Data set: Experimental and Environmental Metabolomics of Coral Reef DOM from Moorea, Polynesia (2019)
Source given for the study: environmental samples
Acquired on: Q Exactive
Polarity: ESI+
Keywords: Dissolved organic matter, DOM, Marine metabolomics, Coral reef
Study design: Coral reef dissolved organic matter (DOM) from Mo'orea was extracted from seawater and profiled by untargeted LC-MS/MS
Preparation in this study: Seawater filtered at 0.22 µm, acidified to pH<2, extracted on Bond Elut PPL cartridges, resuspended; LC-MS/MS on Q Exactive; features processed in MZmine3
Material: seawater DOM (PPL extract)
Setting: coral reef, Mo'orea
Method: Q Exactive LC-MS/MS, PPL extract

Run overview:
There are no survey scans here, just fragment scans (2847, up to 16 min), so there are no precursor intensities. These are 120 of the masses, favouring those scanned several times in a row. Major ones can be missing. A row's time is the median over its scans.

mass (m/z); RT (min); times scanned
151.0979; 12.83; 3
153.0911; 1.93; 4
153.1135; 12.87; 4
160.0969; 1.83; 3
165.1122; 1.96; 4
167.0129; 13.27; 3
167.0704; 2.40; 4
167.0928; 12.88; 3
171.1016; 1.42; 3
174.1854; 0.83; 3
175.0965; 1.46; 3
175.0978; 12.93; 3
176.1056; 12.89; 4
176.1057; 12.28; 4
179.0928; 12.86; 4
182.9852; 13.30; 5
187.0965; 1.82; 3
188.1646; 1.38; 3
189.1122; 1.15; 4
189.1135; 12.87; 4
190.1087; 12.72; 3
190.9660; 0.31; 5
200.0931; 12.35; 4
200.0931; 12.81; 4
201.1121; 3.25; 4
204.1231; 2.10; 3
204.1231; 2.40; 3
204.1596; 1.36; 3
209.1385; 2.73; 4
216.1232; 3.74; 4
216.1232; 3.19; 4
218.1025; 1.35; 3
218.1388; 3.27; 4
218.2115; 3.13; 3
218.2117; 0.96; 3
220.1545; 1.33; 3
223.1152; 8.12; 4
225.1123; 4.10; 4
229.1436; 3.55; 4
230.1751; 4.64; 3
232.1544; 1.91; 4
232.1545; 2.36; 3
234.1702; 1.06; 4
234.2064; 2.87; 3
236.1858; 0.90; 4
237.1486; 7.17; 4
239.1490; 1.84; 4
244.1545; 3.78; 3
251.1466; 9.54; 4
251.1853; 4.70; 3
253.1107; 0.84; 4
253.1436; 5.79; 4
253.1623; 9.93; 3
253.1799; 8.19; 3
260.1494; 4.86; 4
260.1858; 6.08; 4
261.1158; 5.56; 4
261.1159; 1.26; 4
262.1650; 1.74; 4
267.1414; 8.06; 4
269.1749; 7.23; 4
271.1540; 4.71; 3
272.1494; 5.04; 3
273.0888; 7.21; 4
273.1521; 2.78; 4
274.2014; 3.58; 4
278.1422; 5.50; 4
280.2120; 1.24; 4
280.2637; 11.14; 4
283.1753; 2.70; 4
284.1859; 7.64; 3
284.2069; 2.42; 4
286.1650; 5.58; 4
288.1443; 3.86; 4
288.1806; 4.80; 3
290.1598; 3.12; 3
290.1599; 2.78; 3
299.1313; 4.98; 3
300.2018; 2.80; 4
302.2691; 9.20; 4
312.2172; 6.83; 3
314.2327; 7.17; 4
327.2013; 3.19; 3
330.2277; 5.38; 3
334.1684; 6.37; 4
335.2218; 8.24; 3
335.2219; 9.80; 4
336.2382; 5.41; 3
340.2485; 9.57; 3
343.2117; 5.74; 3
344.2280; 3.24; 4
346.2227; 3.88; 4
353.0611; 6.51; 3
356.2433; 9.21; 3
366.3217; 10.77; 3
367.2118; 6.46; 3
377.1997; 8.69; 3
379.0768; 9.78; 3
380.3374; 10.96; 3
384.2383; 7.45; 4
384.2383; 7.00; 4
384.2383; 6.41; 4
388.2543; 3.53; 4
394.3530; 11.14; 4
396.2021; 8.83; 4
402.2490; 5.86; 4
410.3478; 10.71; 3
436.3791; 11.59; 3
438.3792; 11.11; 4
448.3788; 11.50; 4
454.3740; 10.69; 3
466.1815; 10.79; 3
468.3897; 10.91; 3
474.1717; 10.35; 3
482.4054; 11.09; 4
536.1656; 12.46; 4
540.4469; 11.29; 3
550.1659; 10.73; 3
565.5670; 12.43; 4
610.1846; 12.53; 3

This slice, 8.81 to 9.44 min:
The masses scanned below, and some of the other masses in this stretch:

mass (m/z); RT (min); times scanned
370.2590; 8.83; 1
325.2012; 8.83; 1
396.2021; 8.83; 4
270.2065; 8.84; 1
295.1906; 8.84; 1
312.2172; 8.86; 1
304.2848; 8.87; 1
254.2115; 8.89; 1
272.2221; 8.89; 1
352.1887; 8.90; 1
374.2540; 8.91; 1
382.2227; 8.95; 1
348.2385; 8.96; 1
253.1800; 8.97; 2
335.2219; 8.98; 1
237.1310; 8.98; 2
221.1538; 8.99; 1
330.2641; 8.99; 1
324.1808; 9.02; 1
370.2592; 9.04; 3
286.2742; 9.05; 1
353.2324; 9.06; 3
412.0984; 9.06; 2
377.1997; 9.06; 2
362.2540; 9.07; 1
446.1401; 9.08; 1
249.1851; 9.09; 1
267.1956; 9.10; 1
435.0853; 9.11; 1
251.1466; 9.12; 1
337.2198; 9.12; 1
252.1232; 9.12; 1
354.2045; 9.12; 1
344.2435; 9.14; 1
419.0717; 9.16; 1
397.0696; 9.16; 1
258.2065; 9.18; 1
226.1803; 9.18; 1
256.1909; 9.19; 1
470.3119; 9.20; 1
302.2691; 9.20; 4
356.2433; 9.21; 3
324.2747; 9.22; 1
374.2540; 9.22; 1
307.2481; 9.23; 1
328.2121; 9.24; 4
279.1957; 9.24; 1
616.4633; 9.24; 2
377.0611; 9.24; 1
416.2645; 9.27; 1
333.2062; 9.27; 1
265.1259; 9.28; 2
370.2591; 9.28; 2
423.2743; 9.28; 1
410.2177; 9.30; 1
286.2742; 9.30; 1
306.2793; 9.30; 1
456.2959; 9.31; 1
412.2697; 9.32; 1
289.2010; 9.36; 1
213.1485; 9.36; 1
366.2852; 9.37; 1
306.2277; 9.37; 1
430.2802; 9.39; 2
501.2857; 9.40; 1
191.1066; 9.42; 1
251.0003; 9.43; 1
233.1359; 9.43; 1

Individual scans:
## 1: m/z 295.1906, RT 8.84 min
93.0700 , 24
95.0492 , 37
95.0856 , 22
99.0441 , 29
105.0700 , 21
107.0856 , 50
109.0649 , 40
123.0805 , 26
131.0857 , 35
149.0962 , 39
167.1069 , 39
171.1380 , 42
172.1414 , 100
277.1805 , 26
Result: Ion C17H27O4+, likely [M+H]+ of C17H26O4; structure open. This scan alone may not settle the call. (p = 0.85).
Fragment ions:
  277.1805 C17H25O3+ loss of H2O
  171.1380 C10H19O2+ loss of C7H8O2
  167.1069 C10H15O2+ loss of C7H12O2
  131.0857 C10H11+ loss of C7H16O4
  109.0649 C7H9O+ loss of C10H18O3
  107.0856 C8H11+ loss of C9H16O4
  105.0700 C8H9+ loss of C9H18O4
  99.0441 C5H7O2+ loss of C12H20O2
  95.0856 C7H11+
  95.0492 C6H7O+
  93.0700 C7H9+

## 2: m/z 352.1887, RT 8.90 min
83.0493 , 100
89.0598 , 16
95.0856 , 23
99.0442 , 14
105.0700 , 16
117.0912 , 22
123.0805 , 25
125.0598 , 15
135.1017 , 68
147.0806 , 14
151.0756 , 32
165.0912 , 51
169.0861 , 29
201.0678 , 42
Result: Low-mass fragments fit 169.0861 C9H13O3+, 165.0912 C10H13O2+, 151.0756 C9H11O2+, 135.1017 C6H15O3+, 125.0598 C7H9O2+, 117.0912 C6H13O2+, 105.0700 C8H9+, 99.0442 C5H7O2+, 95.0856 C7H11+, 89.0598 C4H9O2+, 83.0493 C5H7O+.

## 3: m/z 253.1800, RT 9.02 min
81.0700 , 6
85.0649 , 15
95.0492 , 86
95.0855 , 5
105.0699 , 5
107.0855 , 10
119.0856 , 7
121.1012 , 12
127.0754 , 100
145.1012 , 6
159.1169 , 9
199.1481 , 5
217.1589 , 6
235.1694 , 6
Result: The ion is C15H25O3+. (p = 1.00).
Fragment ions:
  235.1694 C15H23O2+ loss of H2O
  217.1589 C15H21O+ loss of 2 H2O
  199.1481 C15H19+ loss of 3 H2O
  159.1169 C12H15+
  127.0754 C7H11O2+ loss of C8H14O
  119.0856 C9H11+ loss of C6H14O3
  107.0855 C8H11+ loss of C7H14O3
  105.0699 C8H9+ loss of C7H16O3
  95.0855 C7H11+ loss of C8H14O3
  95.0492 C6H7O+ loss of C9H18O2
  85.0649 C5H9O+ loss of C10H16O2
  81.0700 C6H9+ loss of C9H16O3

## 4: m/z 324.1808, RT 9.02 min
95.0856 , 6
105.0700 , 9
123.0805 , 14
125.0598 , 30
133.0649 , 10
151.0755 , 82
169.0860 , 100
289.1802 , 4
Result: Ion C17H26NO5+, likely [M+NH4]+ of C17H22O5; structure open. (p = 0.93).
Fragment ions:
  169.0860 C9H13O3+ loss of C8H13NO2
  151.0755 C9H11O2+ loss of C8H15NO3
  133.0649 C9H9O+ loss of C8H17NO4
  125.0598 C7H9O2+ loss of C10H17NO3
  105.0700 C8H9+
  95.0856 C7H11+

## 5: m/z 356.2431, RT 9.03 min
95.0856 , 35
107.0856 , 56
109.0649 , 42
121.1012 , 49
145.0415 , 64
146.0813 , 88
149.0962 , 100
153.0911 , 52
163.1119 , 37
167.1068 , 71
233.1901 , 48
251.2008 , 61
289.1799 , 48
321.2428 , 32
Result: The ion is C19H34NO5+. (p = 0.97).
Fragment ions:
  289.1799 C18H25O3+
  251.2008 C16H27O2+ loss of C3H7NO3
  233.1901 C16H25O+ loss of C3H9NO4
  167.1068 C10H15O2+ loss of C9H19NO3
  163.1119 C11H15O+ loss of C8H19NO4
  153.0911 C9H13O2+
  109.0649 C7H9O+
  107.0856 C8H11+
  95.0856 C7H11+

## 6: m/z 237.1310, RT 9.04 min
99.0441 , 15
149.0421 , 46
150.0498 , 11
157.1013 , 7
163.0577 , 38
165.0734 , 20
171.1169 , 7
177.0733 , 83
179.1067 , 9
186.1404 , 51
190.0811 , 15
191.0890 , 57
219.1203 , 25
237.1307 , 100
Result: The ion is C14H21OS+. (p = 0.99).
Fragment ions:
  237.1307 C14H21OS+ precursor
  219.1203 C14H19S+ loss of H2O
  191.0890 C12H15S+ loss of C2H6O
  190.0811 C12H14S+•
  186.1404 C14H18+•
  177.0733 C11H13S+ loss of C3H8O
  171.1169 C13H15+
  165.0734 C10H13S+ loss of C4H8O
  163.0577 C10H11S+ loss of C4H10O
  157.1013 C12H13+
  150.0498 C9H10S+•
  149.0421 C9H9S+ loss of C5H12O

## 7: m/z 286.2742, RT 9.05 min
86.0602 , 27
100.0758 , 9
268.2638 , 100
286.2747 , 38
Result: Ion C17H36NO2+, likely [M+H]+ of C17H35NO2; structure open. (p = 0.88).
Fragment ions:
  286.2747 C17H36NO2+ precursor
  268.2638 C17H34NO+ loss of H2O
  100.0758 C5H10NO+ loss of C12H26O
  86.0602 C4H8NO+

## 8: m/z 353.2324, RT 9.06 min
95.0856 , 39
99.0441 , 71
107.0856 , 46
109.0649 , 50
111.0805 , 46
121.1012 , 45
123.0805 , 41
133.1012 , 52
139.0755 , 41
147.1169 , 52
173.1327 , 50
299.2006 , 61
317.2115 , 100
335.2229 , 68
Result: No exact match. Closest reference: FA 18:2;O3 ([M+H-H2O]+ 311.2217), shifted by +42.0106 (+C2H2O). Ion formula C20H33O5+. The link is tentative.
Fragment ions:
  335.2229 C20H31O4+ loss of H2O
  317.2115 C20H29O3+ loss of 2 H2O
  299.2006 C20H27O2+ loss of 3 H2O
  173.1327 C13H17+ loss of C7H16O5
  147.1169 C11H15+
  139.0755 C8H11O2+
  111.0805 C7H11O+
  109.0649 C7H9O+
  107.0856 C8H11+
  95.0856 C7H11+

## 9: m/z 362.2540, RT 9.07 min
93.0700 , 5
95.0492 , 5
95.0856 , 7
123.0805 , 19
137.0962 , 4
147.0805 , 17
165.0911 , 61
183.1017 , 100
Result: The ion is C18H36NO6+. (p = 0.99).
Fragment ions:
  183.1017 C10H15O3+
  165.0911 C10H13O2+
  147.0805 C10H11O+
  137.0962 C9H13O+
  95.0856 C7H11+
  95.0492 C6H7O+
  93.0700 C7H9+

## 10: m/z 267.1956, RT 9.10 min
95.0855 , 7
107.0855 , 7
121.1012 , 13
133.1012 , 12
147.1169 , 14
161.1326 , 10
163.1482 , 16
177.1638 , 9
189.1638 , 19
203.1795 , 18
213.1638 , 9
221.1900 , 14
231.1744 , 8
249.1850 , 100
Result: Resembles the [M+H-H2O]+ spectrum of 12,15-dihydroxy-7-methyl-8-oxabicyclo[11.3.0]hexadeca-2,10-dien-9-one (CC1CCCC=CC2CC(O)CC2C(O)C=CC(=O)O1, m/z 263.1642); the precursor differs by +H4. Ion formula C16H27O3+. The scaffold is a hypothesis.
Fragment ions:
  249.1850 C16H25O2+ loss of H2O
  231.1744 C16H23O+ loss of 2 H2O
  221.1900 C15H25O+ loss of CH2O2
  213.1638 C16H21+ loss of 3 H2O
  203.1795 C15H23+ loss of CH2O2 + H2O
  189.1638 C14H21+ loss of C2H6O3
  177.1638 C13H21+ loss of C3H6O3
  163.1482 C12H19+ loss of C4H8O3
  161.1326 C12H17+ loss of C4H10O3
  147.1169 C11H15+ loss of C5H12O3
  107.0855 C8H11+ loss of C8H16O3
  95.0855 C7H11+ loss of C9H16O3

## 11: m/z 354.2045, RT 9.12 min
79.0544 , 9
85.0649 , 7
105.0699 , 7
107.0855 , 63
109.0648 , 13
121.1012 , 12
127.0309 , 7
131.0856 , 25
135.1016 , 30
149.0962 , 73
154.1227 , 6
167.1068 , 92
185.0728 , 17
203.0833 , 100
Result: Low-mass fragments fit 167.1068 C10H15O2+, 154.1227 C9H16NO+, 135.1016 C6H15O3+, 131.0856 C10H11+, 109.0648 C7H9O+, 107.0855 C8H11+, 105.0699 C8H9+, 85.0649 C5H9O+, 79.0544 C6H7+.

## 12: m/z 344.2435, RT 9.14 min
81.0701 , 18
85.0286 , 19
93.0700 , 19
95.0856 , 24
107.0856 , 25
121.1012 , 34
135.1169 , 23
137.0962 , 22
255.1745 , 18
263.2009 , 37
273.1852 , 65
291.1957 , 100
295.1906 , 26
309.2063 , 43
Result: Ion C18H34NO5+, likely [M+NH4]+ of C18H30O5; structure open. (p = 0.94).
Fragment ions:
  309.2063 C18H29O4+ loss of H2O + NH3
  295.1906 C17H27O4+
  291.1957 C18H27O3+ loss of 2 H2O + NH3
  273.1852 C18H25O2+
  263.2009 C17H27O2+
  255.1745 C18H23O+
  137.0962 C9H13O+
  135.1169 C10H15+
  107.0856 C8H11+
  95.0856 C7H11+
  93.0700 C7H9+
  85.0286 C4H5O2+
  81.0701 C6H9+

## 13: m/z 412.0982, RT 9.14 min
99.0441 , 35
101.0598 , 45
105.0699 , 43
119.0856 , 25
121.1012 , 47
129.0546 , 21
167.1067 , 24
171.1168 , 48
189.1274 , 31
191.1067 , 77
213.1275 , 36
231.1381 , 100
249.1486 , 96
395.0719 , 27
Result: Precursor loses NH3 to 395.0719. Low-mass fragments fit 171.1168 C13H15+, 167.1067 C10H15O2+, 129.0546 C6H9O3+, 119.0856 C9H11+, 105.0699 C8H9+, 101.0598 C5H9O2+, 99.0441 C5H7O2+. Formula candidates: C19H23ClNO5S+, score 0.33.

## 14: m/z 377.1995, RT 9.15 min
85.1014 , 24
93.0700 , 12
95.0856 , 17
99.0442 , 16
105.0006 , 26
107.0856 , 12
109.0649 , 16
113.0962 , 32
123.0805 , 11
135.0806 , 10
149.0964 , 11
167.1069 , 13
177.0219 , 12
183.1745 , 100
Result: Low-mass fragments fit 167.1069 C10H15O2+, 113.0962 C7H13O+, 109.0649 C7H9O+, 107.0856 C8H11+, 99.0442 C5H7O2+, 95.0856 C7H11+, 93.0700 C7H9+, 85.1014 C6H13+. Formula candidates: C18H33O6S+, score 0.41.

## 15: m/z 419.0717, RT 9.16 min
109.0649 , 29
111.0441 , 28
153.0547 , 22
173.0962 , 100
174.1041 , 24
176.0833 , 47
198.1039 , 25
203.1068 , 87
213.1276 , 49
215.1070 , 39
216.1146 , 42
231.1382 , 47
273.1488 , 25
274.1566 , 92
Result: Low-mass fragments fit 153.0547 C8H9O3+, 111.0441 C6H7O2+, 109.0649 C7H9O+.

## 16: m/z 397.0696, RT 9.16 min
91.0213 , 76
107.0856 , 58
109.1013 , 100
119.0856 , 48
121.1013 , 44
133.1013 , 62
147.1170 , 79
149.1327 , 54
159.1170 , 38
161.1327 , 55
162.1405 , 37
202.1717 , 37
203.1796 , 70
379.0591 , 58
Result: Precursor loses H2O to 379.0591. Formula candidates: C16H22BrN4OS+, score 0.53. Top candidate: [M+H]+ of C16H21BrN4OS. Under C16H22BrN4OS+: fragment formulas: 379.0591 C16H20BrN4S+, 161.1327 C12H17+, 159.1170 C12H15+, 149.1327 C11H17+, 147.1170 C11H15+, 119.0856 C9H11+, 109.1013 C8H13+, 107.0856 C8H11+, 91.0213 C3H7OS+.

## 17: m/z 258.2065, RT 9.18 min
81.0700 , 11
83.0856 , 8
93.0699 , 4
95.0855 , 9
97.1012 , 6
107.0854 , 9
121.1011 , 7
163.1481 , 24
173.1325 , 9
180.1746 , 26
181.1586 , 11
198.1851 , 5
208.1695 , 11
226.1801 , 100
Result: Ion C14H28NO3+, likely [M+H]+ of C14H27NO3; structure open. (p = 0.99). Class: Fatty Acyls.
Fragment ions:
  226.1801 C13H24NO2+ loss of CH4O
  208.1695 C13H22NO+
  198.1851 C12H24NO+ loss of C2H4O2
  181.1586 C12H21O+ loss of C2H7NO2
  180.1746 C12H22N+ loss of C2H6O3
  173.1325 C13H17+
  163.1481 C12H19+
  107.0854 C8H11+
  97.1012 C7H13+ loss of C7H15NO3
  95.0855 C7H11+ loss of C7H17NO3
  93.0699 C7H9+
  83.0856 C6H11+ loss of C8H17NO3
  81.0700 C6H9+ loss of C8H19NO3
Ranked candidates for C14H27NO3 [M+H]+:
  9% COC(=O)CCCCCCCCCCCC(N)=O (in silico)
  3% 14-amino-14-oxotetradecanoic acid, NC(=O)CCCCCCCCCCCCC(=O)O (in silico)
  88% not listed

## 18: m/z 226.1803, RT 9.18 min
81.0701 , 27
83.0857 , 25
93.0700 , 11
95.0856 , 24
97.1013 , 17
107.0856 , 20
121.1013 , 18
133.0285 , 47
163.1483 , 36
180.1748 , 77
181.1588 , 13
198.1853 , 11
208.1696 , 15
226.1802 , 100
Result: The ion is C13H24NO2+. (p = 1.00).
Fragment ions:
  226.1802 C13H24NO2+ precursor
  208.1696 C13H22NO+ loss of H2O
  198.1853 C12H24NO+ loss of CO
  181.1588 C12H21O+ loss of CH3NO
  180.1748 C12H22N+ loss of CH2O2
  163.1483 C12H19+ loss of CH5NO2
  107.0856 C8H11+ loss of C5H13NO2
  97.1013 C7H13+ loss of C6H11NO2
  95.0856 C7H11+ loss of C6H13NO2
  93.0700 C7H9+ loss of C6H15NO2
  83.0857 C6H11+ loss of C7H13NO2
  81.0701 C6H9+ loss of C7H15NO2
Ranked candidates:
  9% 13-amino-13-oxotridecanoic acid, NC(=O)CCCCCCCCCCCC(=O)O as [M+H-H2O]+ (in silico)
  3% azacyclotetradecane-2,14-dione, O=C1CCCCCCCCCCCC(=O)N1 as [M+H]+
  3% 12-(methylamino)-12-oxododecanoic acid, CNC(=O)CCCCCCCCCCC(=O)O as [M+H-H2O]+
  85% not listed

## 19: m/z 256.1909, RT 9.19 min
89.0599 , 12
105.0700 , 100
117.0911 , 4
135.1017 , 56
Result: The ion is C14H26NO3+. (p = 1.00). Class: Benzene and substituted derivatives.
Fragment ions:
  135.1017 C6H15O3+ loss of C8H11N
  117.0911 C6H13O2+ loss of C8H13NO
  105.0700 C8H9+

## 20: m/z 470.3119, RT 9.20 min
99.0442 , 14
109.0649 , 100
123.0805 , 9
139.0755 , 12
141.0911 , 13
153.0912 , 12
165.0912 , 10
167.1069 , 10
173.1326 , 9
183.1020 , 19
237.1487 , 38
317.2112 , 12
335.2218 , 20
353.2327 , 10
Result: Best ion formula, uncertain: C25H44NO7+. (p = 0.52).
Fragment ions:
  353.2327 C20H33O5+ loss of C5H11NO2
  335.2218 C20H31O4+ loss of C5H13NO3
  237.1487 C14H21O3+
  183.1020 C10H15O3+
  173.1326 C13H17+
  167.1069 C10H15O2+
  165.0912 C10H13O2+
  153.0912 C9H13O2+
  141.0911 C8H13O2+
  139.0755 C8H11O2+
  109.0649 C7H9O+
  99.0442 C5H7O2+

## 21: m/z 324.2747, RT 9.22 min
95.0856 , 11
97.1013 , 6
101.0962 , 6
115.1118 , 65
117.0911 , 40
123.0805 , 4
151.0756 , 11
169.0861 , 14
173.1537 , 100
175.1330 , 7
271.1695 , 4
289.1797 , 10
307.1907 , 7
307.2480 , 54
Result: Ion C16H38NO5+, likely [M+NH4]+ of C16H34O5; structure open. (p = 0.96). Class: Organooxygen compounds.
Fragment ions:
  307.2480 C16H35O5+ loss of NH3
  175.1330 C9H19O3+
  173.1537 C10H21O2+
  117.0911 C6H13O2+
  115.1118 C7H15O+
  101.0962 C6H13O+
  97.1013 C7H13+
  95.0856 C7H11+
Ranked candidates for C16H34O5 [M+NH4]+:
  45% CCCCOCC(C)OCC(C)OCC(C)OCC(C)O
  16% 3-[3-[3-(3-butoxypropoxy)propoxy]propoxy]propan-1-ol, CCCCOCCCOCCCOCCCOCCCO
  4% 2-[2-[2-(2-butoxypropoxy)propoxy]propoxy]propan-1-ol, CCCCOC(C)COC(C)COC(C)COC(C)CO
  35% not listed

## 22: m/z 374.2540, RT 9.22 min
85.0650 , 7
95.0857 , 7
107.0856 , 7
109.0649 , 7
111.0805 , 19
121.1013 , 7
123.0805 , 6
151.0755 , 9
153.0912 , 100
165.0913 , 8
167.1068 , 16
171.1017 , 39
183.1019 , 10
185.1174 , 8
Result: Ion C19H36NO6+, likely [M+NH4]+ of C19H32O6; structure open. (p = 0.97).
Fragment ions:
  185.1174 C10H17O3+ loss of C9H19NO3
  183.1019 C10H15O3+ loss of C9H21NO3
  171.1017 C9H15O3+
  167.1068 C10H15O2+
  165.0913 C10H13O2+
  153.0912 C9H13O2+
  151.0755 C9H11O2+
  111.0805 C7H11O+
  109.0649 C7H9O+
  107.0856 C8H11+
  95.0857 C7H11+
  85.0650 C5H9O+

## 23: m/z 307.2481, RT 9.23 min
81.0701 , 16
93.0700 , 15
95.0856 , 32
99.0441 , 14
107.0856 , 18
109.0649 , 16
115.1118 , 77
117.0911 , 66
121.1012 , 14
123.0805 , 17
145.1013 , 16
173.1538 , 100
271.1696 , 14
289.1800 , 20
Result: Comes out with scan 21, and the two masses fit one molecule, C16H34O5, as [M+NH4]+ there and [M+H]+ here. So this ion is probably C16H35O5+.
Fragment ions:
  173.1538 C10H21O2+ loss of C6H14O3
  145.1013 C11H13+
  117.0911 C6H13O2+ loss of C10H22O3
  115.1118 C7H15O+ loss of C9H20O4
  109.0649 C7H9O+
  107.0856 C8H11+
  99.0441 C5H7O2+
  95.0856 C7H11+
  93.0700 C7H9+
  81.0701 C6H9+

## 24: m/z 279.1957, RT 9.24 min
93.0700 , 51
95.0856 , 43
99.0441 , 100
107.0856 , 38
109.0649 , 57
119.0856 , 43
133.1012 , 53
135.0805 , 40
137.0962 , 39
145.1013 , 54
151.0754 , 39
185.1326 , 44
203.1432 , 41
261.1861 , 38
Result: Ion C17H27O3+, likely [M+H]+ of C17H26O3; structure open. (p = 0.84).
Fragment ions:
  261.1861 C17H25O2+ loss of H2O
  203.1432 C14H19O+ loss of C3H8O2
  185.1326 C14H17+
  151.0754 C9H11O2+ loss of C8H16O
  145.1013 C11H13+ loss of C6H14O3
  137.0962 C9H13O+ loss of C8H14O2
  119.0856 C9H11+ loss of C8H16O3
  109.0649 C7H9O+ loss of C10H18O2
  107.0856 C8H11+ loss of C9H16O3
  99.0441 C5H7O2+ loss of C12H20O
  95.0856 C7H11+ loss of C10H16O3
  93.0700 C7H9+ loss of C10H18O3

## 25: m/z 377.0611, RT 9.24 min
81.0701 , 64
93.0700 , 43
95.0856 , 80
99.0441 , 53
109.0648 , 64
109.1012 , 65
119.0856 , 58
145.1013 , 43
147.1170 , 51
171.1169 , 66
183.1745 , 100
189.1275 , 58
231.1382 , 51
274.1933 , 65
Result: Low-mass fragments fit 171.1169 C13H15+, 147.1170 C11H15+, 145.1013 C11H13+, 119.0856 C9H11+, 109.1012 C8H13+, 109.0648 C7H9O+, 99.0441 C5H7O2+, 95.0856 C7H11+, 93.0700 C7H9+, 81.0701 C6H9+.

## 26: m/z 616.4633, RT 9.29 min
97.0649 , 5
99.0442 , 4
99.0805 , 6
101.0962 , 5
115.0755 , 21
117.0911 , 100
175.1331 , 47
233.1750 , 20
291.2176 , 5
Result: Tentatively PPG (10), CC(O)COC(C)COC(C)COC(C)COC(C)COC(C)COC(C)COC(C)COC(C)COC(C)CO (C30H62O11, [M+NH4]+). (p = 0.67).
Fragment ions:
  291.2176 C15H31O5+
  233.1750 C12H25O4+
  175.1331 C9H19O3+
  117.0911 C6H13O2+
  115.0755 C6H11O2+
  101.0962 C6H13O+
  99.0805 C6H11O+
  99.0442 C5H7O2+
  97.0649 C6H9O+
Ranked candidates for C30H62O11 [M+NH4]+:
  67% PPG (10), CC(O)COC(C)COC(C)COC(C)COC(C)COC(C)COC(C)COC(C)COC(C)COC(C)CO
  7% CC(O)COC(C)COC(C)COC(C)COC(C)COCC(C)OCC(C)OCC(C)OCC(C)OCC(C)O
  26% not listed

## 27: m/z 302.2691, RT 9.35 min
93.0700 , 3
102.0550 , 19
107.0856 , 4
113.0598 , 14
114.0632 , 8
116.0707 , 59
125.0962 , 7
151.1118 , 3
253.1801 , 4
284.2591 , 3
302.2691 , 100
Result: Likely CCCCCCCCCCCCCNC(C(=O)O)C(C)O or a close isomer (C17H35NO3, [M+H]+). (p = 0.77).
Fragment ions:
  302.2691 C17H36NO3+ precursor
  284.2591 C17H34NO2+ loss of H2O
  151.1118 C10H15O+
  125.0962 C8H13O+
  116.0707 C5H10NO2+ loss of C12H26O
  113.0598 C6H9O2+
  107.0856 C8H11+
  102.0550 C4H8NO2+
  93.0700 C7H9+

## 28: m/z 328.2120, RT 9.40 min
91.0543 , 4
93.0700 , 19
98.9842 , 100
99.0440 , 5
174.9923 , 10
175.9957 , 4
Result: Best ion formula, uncertain: C17H30NO5+. Another ion of the same compound would help confirm this. Some main peaks are unassigned, so the spectrum may be mixed.

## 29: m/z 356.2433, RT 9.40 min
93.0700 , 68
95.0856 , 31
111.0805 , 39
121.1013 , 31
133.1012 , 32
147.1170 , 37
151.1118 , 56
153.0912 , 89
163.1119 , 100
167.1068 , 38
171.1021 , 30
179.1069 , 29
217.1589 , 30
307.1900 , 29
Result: Ion C19H34NO5+, likely [M+NH4]+ of C19H30O5; structure open. (p = 0.82).
Fragment ions:
  307.1900 C18H27O4+
  179.1069 C11H15O2+ loss of C8H19NO3
  171.1021 C9H15O3+ loss of C10H19NO2
  167.1068 C10H15O2+ loss of C9H19NO3
  163.1119 C11H15O+ loss of C8H19NO4
  153.0912 C9H13O2+
  151.1118 C10H15O+
  147.1170 C11H15+
  111.0805 C7H11O+
  95.0856 C7H11+
  93.0700 C7H9+

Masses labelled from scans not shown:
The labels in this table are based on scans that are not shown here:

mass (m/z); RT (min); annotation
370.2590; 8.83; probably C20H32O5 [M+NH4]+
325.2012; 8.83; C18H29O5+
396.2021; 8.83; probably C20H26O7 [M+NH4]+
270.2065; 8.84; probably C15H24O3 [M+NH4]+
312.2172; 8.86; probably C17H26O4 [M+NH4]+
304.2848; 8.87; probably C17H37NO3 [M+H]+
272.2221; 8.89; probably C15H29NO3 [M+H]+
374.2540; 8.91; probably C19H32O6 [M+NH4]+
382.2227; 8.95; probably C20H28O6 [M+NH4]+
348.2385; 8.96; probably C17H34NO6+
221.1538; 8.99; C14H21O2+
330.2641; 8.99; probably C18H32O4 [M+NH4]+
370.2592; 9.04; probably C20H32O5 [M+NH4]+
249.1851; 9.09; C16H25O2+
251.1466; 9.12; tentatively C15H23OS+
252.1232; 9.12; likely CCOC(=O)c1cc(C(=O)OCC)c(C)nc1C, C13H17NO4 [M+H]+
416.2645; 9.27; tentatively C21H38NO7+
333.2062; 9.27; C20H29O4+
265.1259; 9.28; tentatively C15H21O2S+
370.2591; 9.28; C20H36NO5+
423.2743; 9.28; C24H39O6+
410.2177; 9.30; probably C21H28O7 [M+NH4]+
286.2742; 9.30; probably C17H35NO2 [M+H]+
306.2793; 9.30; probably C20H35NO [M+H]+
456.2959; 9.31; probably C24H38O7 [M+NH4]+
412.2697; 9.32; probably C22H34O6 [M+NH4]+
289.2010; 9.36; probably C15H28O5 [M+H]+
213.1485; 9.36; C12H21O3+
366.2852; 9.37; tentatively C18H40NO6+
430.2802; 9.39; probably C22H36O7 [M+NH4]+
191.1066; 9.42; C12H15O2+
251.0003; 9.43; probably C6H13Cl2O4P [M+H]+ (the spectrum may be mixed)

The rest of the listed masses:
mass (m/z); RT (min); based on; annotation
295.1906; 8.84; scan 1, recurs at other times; probably C17H26O4 [M+H]+ (perhaps background, or a peak's tail)
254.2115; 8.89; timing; probably [M+H-H2O]+ of the molecule that gives 272.2221 (C15H29NO3)
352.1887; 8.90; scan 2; unassigned
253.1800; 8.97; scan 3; C15H25O3+
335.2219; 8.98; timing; probably [M+H-H2O]+ of the molecule that gives 370.2592 (C20H32O5)
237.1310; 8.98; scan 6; C14H21OS+
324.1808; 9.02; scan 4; probably C17H22O5 [M+NH4]+
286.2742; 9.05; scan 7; probably C17H35NO2 [M+H]+
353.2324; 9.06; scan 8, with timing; probably [M+H]+ of the molecule that gives 370.2592 (C20H32O5)
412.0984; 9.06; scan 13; unassigned
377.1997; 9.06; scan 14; unassigned
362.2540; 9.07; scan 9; C18H36NO6+
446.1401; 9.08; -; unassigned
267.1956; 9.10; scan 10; C16H27O3+
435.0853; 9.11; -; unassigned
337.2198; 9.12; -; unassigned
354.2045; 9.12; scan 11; unassigned
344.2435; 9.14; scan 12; probably C18H30O5 [M+NH4]+
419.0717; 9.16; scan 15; unassigned
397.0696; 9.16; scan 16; unassigned
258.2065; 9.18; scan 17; probably C14H27NO3 [M+H]+
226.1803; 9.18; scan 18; C13H24NO2+
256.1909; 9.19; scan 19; C14H26NO3+
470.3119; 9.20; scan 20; tentatively C25H44NO7+
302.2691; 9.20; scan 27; likely CCCCCCCCCCCCCNC(C(=O)O)C(C)O or an isomer, C17H35NO3 [M+H]+
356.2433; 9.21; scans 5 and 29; probably C19H30O5 [M+NH4]+
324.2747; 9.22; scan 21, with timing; probably [M+NH4]+ of the molecule that gives 307.2481 (C16H34O5)
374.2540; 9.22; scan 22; probably C19H32O6 [M+NH4]+
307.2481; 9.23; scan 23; probably C16H34O5 [M+H]+
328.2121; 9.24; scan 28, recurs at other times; tentatively C17H30NO5+ (the spectrum may be mixed) (perhaps background, or a peak's tail)
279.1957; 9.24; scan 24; probably C17H26O3 [M+H]+
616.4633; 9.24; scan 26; tentatively PPG (10), C30H62O11 [M+NH4]+, usually a lab contaminant
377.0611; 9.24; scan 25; unassigned
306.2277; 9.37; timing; probably [M+NH4]+ of the molecule that gives 289.2010 (C15H28O5)
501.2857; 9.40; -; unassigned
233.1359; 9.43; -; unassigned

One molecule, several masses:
- At 8.89 min, 2 masses probably come from one molecule, C15H29NO3: 272.2221 [M+H]+ and 254.2115 [M+H-H2O]+.
- At 9.04 min, 3 masses probably come from one molecule, C20H32O5: 370.2592 [M+NH4]+, 353.2324 [M+H]+ and 335.2219 [M+H-H2O]+.
- At 9.23 min, 2 masses probably come from one molecule, C16H34O5: 307.2481 [M+H]+ and 324.2747 [M+NH4]+.
- At 9.36 min, 2 masses probably come from one molecule, C15H28O5: 289.2010 [M+H]+ and 306.2277 [M+NH4]+.